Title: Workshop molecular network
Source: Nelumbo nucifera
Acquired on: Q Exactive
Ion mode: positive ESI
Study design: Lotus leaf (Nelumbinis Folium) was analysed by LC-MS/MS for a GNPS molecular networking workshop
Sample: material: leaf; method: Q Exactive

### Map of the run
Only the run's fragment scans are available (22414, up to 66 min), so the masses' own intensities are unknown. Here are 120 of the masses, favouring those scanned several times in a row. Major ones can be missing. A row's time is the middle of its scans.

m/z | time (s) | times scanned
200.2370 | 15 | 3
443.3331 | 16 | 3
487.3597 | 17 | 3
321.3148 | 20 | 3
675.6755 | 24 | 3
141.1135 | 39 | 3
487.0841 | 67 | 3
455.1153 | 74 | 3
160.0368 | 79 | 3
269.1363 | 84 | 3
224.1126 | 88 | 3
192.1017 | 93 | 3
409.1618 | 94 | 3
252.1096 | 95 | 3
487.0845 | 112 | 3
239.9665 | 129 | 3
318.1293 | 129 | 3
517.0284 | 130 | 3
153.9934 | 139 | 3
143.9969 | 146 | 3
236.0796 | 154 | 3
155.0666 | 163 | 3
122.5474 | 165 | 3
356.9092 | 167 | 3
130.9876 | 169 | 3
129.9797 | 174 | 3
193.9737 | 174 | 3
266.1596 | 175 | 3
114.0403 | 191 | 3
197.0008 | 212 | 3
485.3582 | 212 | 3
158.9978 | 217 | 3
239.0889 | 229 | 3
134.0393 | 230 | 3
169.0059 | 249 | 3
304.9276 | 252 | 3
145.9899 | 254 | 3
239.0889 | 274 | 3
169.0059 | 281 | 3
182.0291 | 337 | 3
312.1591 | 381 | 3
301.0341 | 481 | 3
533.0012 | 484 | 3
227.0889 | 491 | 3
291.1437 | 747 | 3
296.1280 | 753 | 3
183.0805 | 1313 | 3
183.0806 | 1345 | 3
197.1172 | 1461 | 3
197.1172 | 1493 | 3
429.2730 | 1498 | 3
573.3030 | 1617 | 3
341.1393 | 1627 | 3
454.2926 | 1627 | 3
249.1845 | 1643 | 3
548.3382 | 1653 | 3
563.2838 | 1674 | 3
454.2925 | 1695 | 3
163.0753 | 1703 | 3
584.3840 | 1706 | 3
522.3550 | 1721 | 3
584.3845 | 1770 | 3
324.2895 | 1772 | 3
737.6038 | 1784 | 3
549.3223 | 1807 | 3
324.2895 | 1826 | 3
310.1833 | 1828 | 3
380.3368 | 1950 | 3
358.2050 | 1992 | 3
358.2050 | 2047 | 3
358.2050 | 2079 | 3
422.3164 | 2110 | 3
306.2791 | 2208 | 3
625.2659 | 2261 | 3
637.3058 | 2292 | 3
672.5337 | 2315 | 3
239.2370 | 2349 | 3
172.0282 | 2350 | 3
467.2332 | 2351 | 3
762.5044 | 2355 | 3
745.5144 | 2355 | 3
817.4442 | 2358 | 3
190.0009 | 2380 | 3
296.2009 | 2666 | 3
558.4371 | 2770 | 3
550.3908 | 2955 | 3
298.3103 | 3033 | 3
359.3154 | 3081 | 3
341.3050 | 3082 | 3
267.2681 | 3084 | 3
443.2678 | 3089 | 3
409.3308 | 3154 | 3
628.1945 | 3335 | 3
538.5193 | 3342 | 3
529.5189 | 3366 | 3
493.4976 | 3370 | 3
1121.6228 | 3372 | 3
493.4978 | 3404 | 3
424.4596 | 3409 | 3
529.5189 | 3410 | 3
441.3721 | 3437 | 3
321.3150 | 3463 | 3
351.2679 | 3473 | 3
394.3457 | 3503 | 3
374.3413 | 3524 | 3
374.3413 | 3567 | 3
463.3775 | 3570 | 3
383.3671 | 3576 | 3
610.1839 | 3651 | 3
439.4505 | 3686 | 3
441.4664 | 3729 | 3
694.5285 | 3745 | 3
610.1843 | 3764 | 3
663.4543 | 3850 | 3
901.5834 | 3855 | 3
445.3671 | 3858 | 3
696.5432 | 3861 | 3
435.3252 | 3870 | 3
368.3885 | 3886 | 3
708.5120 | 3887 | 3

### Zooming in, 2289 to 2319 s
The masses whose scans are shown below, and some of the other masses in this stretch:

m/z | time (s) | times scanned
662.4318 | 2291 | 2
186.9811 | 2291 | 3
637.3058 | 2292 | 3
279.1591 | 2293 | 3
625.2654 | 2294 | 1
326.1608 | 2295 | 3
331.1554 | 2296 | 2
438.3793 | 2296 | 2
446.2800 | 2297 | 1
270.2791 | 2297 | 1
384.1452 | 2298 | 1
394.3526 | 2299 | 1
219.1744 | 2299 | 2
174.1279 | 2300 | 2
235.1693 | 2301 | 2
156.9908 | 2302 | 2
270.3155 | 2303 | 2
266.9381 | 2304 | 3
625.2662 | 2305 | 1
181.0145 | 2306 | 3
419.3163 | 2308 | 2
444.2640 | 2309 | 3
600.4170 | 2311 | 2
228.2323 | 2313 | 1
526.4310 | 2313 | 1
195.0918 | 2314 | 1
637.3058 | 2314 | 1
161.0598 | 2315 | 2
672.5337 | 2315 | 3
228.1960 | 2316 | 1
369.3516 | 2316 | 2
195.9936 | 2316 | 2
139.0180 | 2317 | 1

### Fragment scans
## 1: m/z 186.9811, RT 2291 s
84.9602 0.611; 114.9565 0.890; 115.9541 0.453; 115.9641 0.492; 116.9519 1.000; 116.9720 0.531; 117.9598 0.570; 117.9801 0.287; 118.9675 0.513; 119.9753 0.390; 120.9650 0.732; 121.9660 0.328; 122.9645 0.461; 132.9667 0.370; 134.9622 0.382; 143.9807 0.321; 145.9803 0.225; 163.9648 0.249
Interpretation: Likely inorganic or metal-containing ion.

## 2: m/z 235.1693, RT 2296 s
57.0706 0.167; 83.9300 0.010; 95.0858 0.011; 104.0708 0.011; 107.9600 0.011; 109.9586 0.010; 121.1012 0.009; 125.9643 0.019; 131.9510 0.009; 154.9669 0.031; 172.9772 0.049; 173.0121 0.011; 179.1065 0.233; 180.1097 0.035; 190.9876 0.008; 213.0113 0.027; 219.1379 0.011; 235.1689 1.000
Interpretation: Ion formula C15H23O2+; adduct and structure open. This scan alone may not settle the call.
Chance of each structure for C15H22O2 [M+H]+: 11% 3,5-Ditert-butyl-4-hydroxybenzaldehyde, CC(C)(C)c1cc(C=O)cc(C(C)(C)C)c1O; 3% 3,5-Di-tert-butylsalicylaldehyde, CC(C)(C)c1cc(C=O)c(O)c(C(C)(C)C)c1; 86% something else

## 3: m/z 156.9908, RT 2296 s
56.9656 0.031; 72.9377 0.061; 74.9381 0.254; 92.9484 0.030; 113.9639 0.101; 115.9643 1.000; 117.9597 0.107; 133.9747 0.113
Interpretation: Likely inorganic or metal-containing ion.

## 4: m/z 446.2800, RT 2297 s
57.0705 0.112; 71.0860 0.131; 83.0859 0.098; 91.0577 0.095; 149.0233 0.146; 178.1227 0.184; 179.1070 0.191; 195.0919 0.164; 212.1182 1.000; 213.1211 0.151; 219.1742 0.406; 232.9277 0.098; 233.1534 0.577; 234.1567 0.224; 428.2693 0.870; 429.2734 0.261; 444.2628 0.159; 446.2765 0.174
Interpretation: Assigned ions: 428.2693 C28H34N3O+, 212.1182 C13H14N3+. Formula only (level 4): C28H35N3O2, [M+H]+.

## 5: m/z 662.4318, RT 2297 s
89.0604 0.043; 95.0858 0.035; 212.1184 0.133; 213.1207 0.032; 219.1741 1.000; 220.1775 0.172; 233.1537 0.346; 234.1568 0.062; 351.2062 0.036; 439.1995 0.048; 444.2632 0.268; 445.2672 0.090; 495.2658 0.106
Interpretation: Ion formula probably C30H64NO14+. The call may need more than this one scan.
Chance of each structure for C30H60O14 [M+NH4]+: 11% C=CCOCCOCCOCCOCCOCCOCCOCCOCCOCCOCCOCCOCCOCCOC; 89% something else

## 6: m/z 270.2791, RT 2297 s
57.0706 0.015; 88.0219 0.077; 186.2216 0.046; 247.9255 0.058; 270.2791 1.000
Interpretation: Likely formula C17H35NO ([M+H]+, ion C17H36NO+).

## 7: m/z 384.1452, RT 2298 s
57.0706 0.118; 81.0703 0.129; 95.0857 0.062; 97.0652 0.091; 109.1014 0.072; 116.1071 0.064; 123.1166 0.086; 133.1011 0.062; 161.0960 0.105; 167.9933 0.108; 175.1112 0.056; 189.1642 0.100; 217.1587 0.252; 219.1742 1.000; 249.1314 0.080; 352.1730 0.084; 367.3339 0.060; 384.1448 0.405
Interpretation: Ranked ion formulas (unconfirmed): C22H26NOS2+ 0.14. Small ions: 161.0960 C11H13O+, 123.1166 C9H15+, 109.1014 C8H13+, 97.0652 C6H9O+, 81.0703 C6H9+.

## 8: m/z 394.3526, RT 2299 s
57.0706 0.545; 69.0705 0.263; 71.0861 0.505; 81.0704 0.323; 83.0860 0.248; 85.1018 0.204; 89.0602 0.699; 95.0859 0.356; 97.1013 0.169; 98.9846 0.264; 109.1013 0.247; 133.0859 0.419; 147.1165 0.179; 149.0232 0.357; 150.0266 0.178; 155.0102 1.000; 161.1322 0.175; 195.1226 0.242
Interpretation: Ion formula probably C21H48NO5+. The call may need more than this one scan.
Chance of each structure for C21H44O5 [M+NH4]+: 33% 2-[2-[2-(2-tridecoxyethoxy)ethoxy]ethoxy]ethanol, CCCCCCCCCCCCCOCCOCCOCCOCCO; 67% something else

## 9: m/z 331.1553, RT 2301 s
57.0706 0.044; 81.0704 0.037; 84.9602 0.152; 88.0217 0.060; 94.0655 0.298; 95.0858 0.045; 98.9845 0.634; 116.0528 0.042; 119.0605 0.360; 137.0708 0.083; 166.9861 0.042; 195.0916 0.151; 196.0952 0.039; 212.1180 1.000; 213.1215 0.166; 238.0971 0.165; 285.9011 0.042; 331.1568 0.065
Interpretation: Ion formula probably C20H19N4O+. Class: Benzene and substituted derivatives.
Chance of each structure for C20H18N4O [M+H]+: 34% 1-(N,N'-diphenylcarbamimidoyl)-3-phenylurea, O=C(NC(=Nc1ccccc1)Nc1ccccc1)Nc1ccccc1; 66% something else

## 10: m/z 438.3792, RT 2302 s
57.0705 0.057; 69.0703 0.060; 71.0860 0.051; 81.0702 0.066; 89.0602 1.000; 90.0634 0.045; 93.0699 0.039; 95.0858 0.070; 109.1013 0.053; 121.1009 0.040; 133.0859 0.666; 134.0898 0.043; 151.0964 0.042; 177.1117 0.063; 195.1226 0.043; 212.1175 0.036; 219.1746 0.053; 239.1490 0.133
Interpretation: Peaks explained: 239.1490 C10H23O6+, 95.0858 C7H11+. Likely formula C23H48O6 ([M+NH4]+, ion C23H52NO6+).
Chance of each structure for C23H48O6 [M+NH4]+: 13% 2-[2-[2-[2-(2-tridecoxyethoxy)ethoxy]ethoxy]ethoxy]ethanol, CCCCCCCCCCCCCOCCOCCOCCOCCOCCO; 8% CCCCCCCCCCCC(C)OCCOCCOCCOCCOCCO (in silico); 3% CCCCCCCC(CCCCC)OCCOCCOCCOCCOCCO; 76% something else

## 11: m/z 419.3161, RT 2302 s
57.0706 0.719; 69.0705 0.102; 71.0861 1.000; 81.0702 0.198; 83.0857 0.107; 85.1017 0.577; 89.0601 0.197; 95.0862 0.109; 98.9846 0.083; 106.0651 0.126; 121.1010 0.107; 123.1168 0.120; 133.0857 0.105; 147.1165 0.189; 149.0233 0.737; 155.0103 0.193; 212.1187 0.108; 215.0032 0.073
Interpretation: Assigned ions: 149.0233 C8H5O3+, 71.0861 C5H11+, 57.0706 C4H9+. Tentatively Diisononyl phthalate, CC(C)CCCCCCOC(=O)c1ccccc1C(=O)OCCCCCCC(C)C or a related isomer (C26H42O4, [M+H]+). Class: Benzene and substituted derivatives.

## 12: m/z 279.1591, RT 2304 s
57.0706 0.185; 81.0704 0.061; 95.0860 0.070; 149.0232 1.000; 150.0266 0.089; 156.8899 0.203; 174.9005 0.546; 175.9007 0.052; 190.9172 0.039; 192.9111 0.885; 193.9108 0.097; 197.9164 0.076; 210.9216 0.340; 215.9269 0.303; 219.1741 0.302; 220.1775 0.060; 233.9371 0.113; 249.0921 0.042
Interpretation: Likely formula C16H22O4 ([M+H]+, ion C16H23O4+). Much of the strong signal is not assigned to this ion.

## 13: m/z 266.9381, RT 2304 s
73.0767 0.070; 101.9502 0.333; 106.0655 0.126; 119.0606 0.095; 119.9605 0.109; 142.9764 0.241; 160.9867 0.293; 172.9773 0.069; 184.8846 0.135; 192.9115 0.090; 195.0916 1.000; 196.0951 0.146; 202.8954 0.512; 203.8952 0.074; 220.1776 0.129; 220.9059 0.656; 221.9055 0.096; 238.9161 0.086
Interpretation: No confident match or formula.

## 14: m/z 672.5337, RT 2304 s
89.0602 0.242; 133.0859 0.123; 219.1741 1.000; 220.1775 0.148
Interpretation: Small ions: 133.0859 C6H13O3+, 89.0602 C4H9O2+. Commonly read as 89.0602 (polyethylene glycol unit), though other structures fit.

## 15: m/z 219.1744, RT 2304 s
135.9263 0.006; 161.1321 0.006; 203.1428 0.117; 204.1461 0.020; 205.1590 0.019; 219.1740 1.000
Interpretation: Assigned product ions: 205.1590 C14H21O+, 203.1428 C14H19O+, 161.1321 C12H17+. Likely formula C15H22O ([M+H]+, ion C15H23O+).
Chance of each structure for C15H22O [M+H]+: 15% 2,2,3,4,5,6,7-heptamethyl-4H-1-benzofuran, CC1=C2OC(C)(C)C(C)=C2C(C)C(C)=C1C; 85% something else

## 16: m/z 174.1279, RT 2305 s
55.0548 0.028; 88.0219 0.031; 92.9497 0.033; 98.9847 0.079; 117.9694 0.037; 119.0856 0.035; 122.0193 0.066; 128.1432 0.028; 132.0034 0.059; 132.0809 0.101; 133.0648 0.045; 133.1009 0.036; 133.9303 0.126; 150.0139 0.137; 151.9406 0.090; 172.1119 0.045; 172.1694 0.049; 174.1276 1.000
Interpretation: Ion formula probably C12H16N+. May be an in-source fragment.

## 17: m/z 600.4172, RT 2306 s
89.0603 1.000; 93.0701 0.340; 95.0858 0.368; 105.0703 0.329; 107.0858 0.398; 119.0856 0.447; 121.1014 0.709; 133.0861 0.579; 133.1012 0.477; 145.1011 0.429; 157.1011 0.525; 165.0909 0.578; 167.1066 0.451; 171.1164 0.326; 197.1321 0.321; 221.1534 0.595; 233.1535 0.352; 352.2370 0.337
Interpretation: Small ions: 157.1011 C12H13+, 133.1012 C10H13+, 133.0861 C6H13O3+, 121.1014 C9H13+, 89.0603 C4H9O2+. Commonly read as 133.0861 (polyethylene glycol unit), 89.0603 (polyethylene glycol unit), though other structures fit.

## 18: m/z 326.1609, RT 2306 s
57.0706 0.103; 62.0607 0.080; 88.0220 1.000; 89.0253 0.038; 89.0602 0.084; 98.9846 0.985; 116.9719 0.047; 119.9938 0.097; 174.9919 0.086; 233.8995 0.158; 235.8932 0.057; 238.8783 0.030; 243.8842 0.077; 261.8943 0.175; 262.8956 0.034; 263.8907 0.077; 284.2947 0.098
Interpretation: Tentatively CN(C)C(=S)Sc1cc(C(C)(C)C)c(O)c(C(C)(C)C)c1 or a related isomer (C17H27NOS2, [M+H]+). Much of the strong signal is not assigned to this ion.

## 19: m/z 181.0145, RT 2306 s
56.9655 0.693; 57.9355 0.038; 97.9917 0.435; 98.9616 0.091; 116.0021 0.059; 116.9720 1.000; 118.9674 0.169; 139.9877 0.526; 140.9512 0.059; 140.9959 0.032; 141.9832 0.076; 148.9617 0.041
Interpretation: Likely inorganic or metal-containing ion.

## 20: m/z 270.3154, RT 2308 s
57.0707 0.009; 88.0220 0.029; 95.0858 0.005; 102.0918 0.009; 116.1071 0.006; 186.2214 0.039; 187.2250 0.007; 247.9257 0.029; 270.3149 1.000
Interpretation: Ion formula C18H40N+; adduct and structure open.

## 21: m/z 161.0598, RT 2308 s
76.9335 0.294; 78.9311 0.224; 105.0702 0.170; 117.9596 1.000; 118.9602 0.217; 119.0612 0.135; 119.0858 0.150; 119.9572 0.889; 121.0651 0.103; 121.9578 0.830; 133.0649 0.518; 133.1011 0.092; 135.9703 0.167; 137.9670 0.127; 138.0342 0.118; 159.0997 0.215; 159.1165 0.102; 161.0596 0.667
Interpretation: Ion formula probably C10H9O2+. Much of the strong signal is not assigned to this ion.

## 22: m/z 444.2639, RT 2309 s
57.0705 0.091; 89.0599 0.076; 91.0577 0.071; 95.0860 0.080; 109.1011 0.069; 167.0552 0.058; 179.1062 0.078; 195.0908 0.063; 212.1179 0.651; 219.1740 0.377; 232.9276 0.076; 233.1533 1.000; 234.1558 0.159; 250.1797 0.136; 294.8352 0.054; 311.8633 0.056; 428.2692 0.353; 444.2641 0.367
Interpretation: Ranked ion formulas (unconfirmed): C28H34N3O2+ 0.33. Small ions: 109.1011 C8H13+, 95.0860 C7H11+, 89.0599 C4H9O2+.

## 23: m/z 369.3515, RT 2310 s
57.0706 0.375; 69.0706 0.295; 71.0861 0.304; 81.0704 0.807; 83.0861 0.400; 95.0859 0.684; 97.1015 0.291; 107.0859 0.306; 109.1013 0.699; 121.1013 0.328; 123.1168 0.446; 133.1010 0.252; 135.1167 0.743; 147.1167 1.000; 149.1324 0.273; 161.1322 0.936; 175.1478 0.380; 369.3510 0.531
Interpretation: Tentatively 5-beta-cholestan-3-beta,6-beta-diol, CC(C)CCCC(C)C1CCC2C3CC(O)C4CC(O)CCC4(C)C3CCC12C or a related isomer (C27H48O2, [M+H-2H2O]+). Class: Steroids and steroid derivatives.

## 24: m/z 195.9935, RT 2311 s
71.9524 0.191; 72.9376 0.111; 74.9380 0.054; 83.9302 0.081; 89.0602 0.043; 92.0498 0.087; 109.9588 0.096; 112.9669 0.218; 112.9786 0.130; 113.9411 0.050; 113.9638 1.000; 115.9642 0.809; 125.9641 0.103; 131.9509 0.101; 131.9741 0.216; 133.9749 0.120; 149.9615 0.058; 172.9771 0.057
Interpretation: Likely inorganic or metal-containing ion.

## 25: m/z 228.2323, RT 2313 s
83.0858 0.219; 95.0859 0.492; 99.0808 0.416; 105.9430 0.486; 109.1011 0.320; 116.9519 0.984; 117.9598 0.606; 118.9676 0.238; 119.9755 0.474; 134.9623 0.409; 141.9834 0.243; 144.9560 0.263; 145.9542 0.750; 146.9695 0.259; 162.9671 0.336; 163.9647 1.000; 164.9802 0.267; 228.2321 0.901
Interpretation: Ion formula probably C14H30NO+. The call may need more than this one scan.

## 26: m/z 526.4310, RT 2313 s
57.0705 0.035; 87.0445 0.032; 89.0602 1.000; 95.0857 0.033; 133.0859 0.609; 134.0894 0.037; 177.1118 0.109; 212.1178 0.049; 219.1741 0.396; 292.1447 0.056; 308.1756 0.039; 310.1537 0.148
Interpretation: Ion formula probably C27H60NO8+.
Chance of each structure for C27H56O8 [M+NH4]+: 44% CCCCCCCCCCCCCOCCOCCOCCOCCOCCOCCOCCO; 3% CC(C)CCCCCCCCCCOCCOCCOCCOCCOCCOCCOCCO; 53% something else

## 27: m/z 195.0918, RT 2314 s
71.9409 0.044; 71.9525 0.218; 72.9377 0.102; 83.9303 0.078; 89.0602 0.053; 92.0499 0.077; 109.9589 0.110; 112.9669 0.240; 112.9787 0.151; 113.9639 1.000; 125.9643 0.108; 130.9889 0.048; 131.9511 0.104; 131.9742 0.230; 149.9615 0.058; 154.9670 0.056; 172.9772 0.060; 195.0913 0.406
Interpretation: Ion formula C13H11N2+; adduct and structure open. May be an in-source fragment. Much of the strong signal is not assigned to this ion.

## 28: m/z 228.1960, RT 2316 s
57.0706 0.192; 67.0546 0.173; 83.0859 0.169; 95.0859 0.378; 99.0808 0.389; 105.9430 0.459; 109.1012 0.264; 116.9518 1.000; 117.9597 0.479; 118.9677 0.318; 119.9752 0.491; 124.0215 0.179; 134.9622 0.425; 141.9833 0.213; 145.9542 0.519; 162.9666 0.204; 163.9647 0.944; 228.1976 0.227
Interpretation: Ion formula probably C13H26NO2+.

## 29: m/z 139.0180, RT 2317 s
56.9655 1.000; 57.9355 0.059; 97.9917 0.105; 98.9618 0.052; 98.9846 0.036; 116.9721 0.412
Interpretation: Likely inorganic or metal-containing ion.

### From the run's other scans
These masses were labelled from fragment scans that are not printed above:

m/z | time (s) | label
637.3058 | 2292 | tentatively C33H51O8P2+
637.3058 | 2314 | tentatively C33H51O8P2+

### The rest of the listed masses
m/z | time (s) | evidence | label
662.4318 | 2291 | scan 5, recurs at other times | tentatively C30H64NO14+ (perhaps background, or a peak's tail)
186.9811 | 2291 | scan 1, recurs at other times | probably an inorganic or metal-containing ion (perhaps background, or a peak's tail)
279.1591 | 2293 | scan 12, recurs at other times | probably C16H22O4 [M+H]+ (the spectrum may be mixed) (perhaps background, or a peak's tail)
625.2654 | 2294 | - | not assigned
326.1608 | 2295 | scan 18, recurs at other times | tentatively CN(C)C(=S)Sc1cc(C(C)(C)C)c(O)c(C(C)(C)C)c1 or an isomer, C17H27NOS2 [M+H]+ (the spectrum may be mixed) (perhaps background, or a peak's tail)
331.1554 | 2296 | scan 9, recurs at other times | tentatively C20H19N4O+ (perhaps background, or a peak's tail)
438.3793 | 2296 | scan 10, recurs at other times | probably C23H48O6 [M+NH4]+ (perhaps background, or a peak's tail)
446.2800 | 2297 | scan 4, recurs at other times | probably C28H35N3O2 [M+H]+ (perhaps background, or a peak's tail)
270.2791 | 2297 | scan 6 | probably C17H35NO [M+H]+
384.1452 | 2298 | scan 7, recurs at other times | not assigned (perhaps background, or a peak's tail)
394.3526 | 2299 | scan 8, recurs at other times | tentatively C21H48NO5+ (perhaps background, or a peak's tail)
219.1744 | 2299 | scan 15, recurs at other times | probably C15H22O [M+H]+ (perhaps background, or a peak's tail)
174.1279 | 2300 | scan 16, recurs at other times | tentatively C12H16N+ (perhaps background, or a peak's tail)
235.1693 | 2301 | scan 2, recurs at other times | probably C15H23O2+ (perhaps background, or a peak's tail)
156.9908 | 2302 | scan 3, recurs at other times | probably an inorganic or metal-containing ion (perhaps background, or a peak's tail)
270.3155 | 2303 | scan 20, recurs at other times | probably C18H40N+ (perhaps background, or a peak's tail)
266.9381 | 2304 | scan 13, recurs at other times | not assigned (perhaps background, or a peak's tail)
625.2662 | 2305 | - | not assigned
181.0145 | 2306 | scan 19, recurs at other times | probably an inorganic or metal-containing ion (perhaps background, or a peak's tail)
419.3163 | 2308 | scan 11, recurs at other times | tentatively Diisononyl phthalate or an isomer, C26H42O4 [M+H]+, usually a lab contaminant (perhaps background, or a peak's tail)
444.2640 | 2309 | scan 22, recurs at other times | not assigned (perhaps background, or a peak's tail)
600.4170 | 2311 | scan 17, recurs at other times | not assigned (perhaps background, or a peak's tail)
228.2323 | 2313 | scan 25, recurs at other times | tentatively C14H30NO+ (perhaps background, or a peak's tail)
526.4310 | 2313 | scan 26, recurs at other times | tentatively C27H60NO8+ (perhaps background, or a peak's tail)
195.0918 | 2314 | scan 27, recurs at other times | probably C13H11N2+ (the spectrum may be mixed) (perhaps background, or a peak's tail)
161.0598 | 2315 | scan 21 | tentatively C10H9O2+ (the spectrum may be mixed)
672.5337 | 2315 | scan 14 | not assigned
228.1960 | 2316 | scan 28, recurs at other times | tentatively C13H26NO2+ (perhaps background, or a peak's tail)
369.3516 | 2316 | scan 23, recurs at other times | tentatively 5-beta-cholestan-3-beta,6-beta-diol or an isomer, C27H48O2 [M+H-2H2O]+ (perhaps background, or a peak's tail)
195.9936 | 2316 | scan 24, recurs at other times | probably an inorganic or metal-containing ion (perhaps background, or a peak's tail)
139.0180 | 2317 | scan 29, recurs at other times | probably an inorganic or metal-containing ion (perhaps background, or a peak's tail)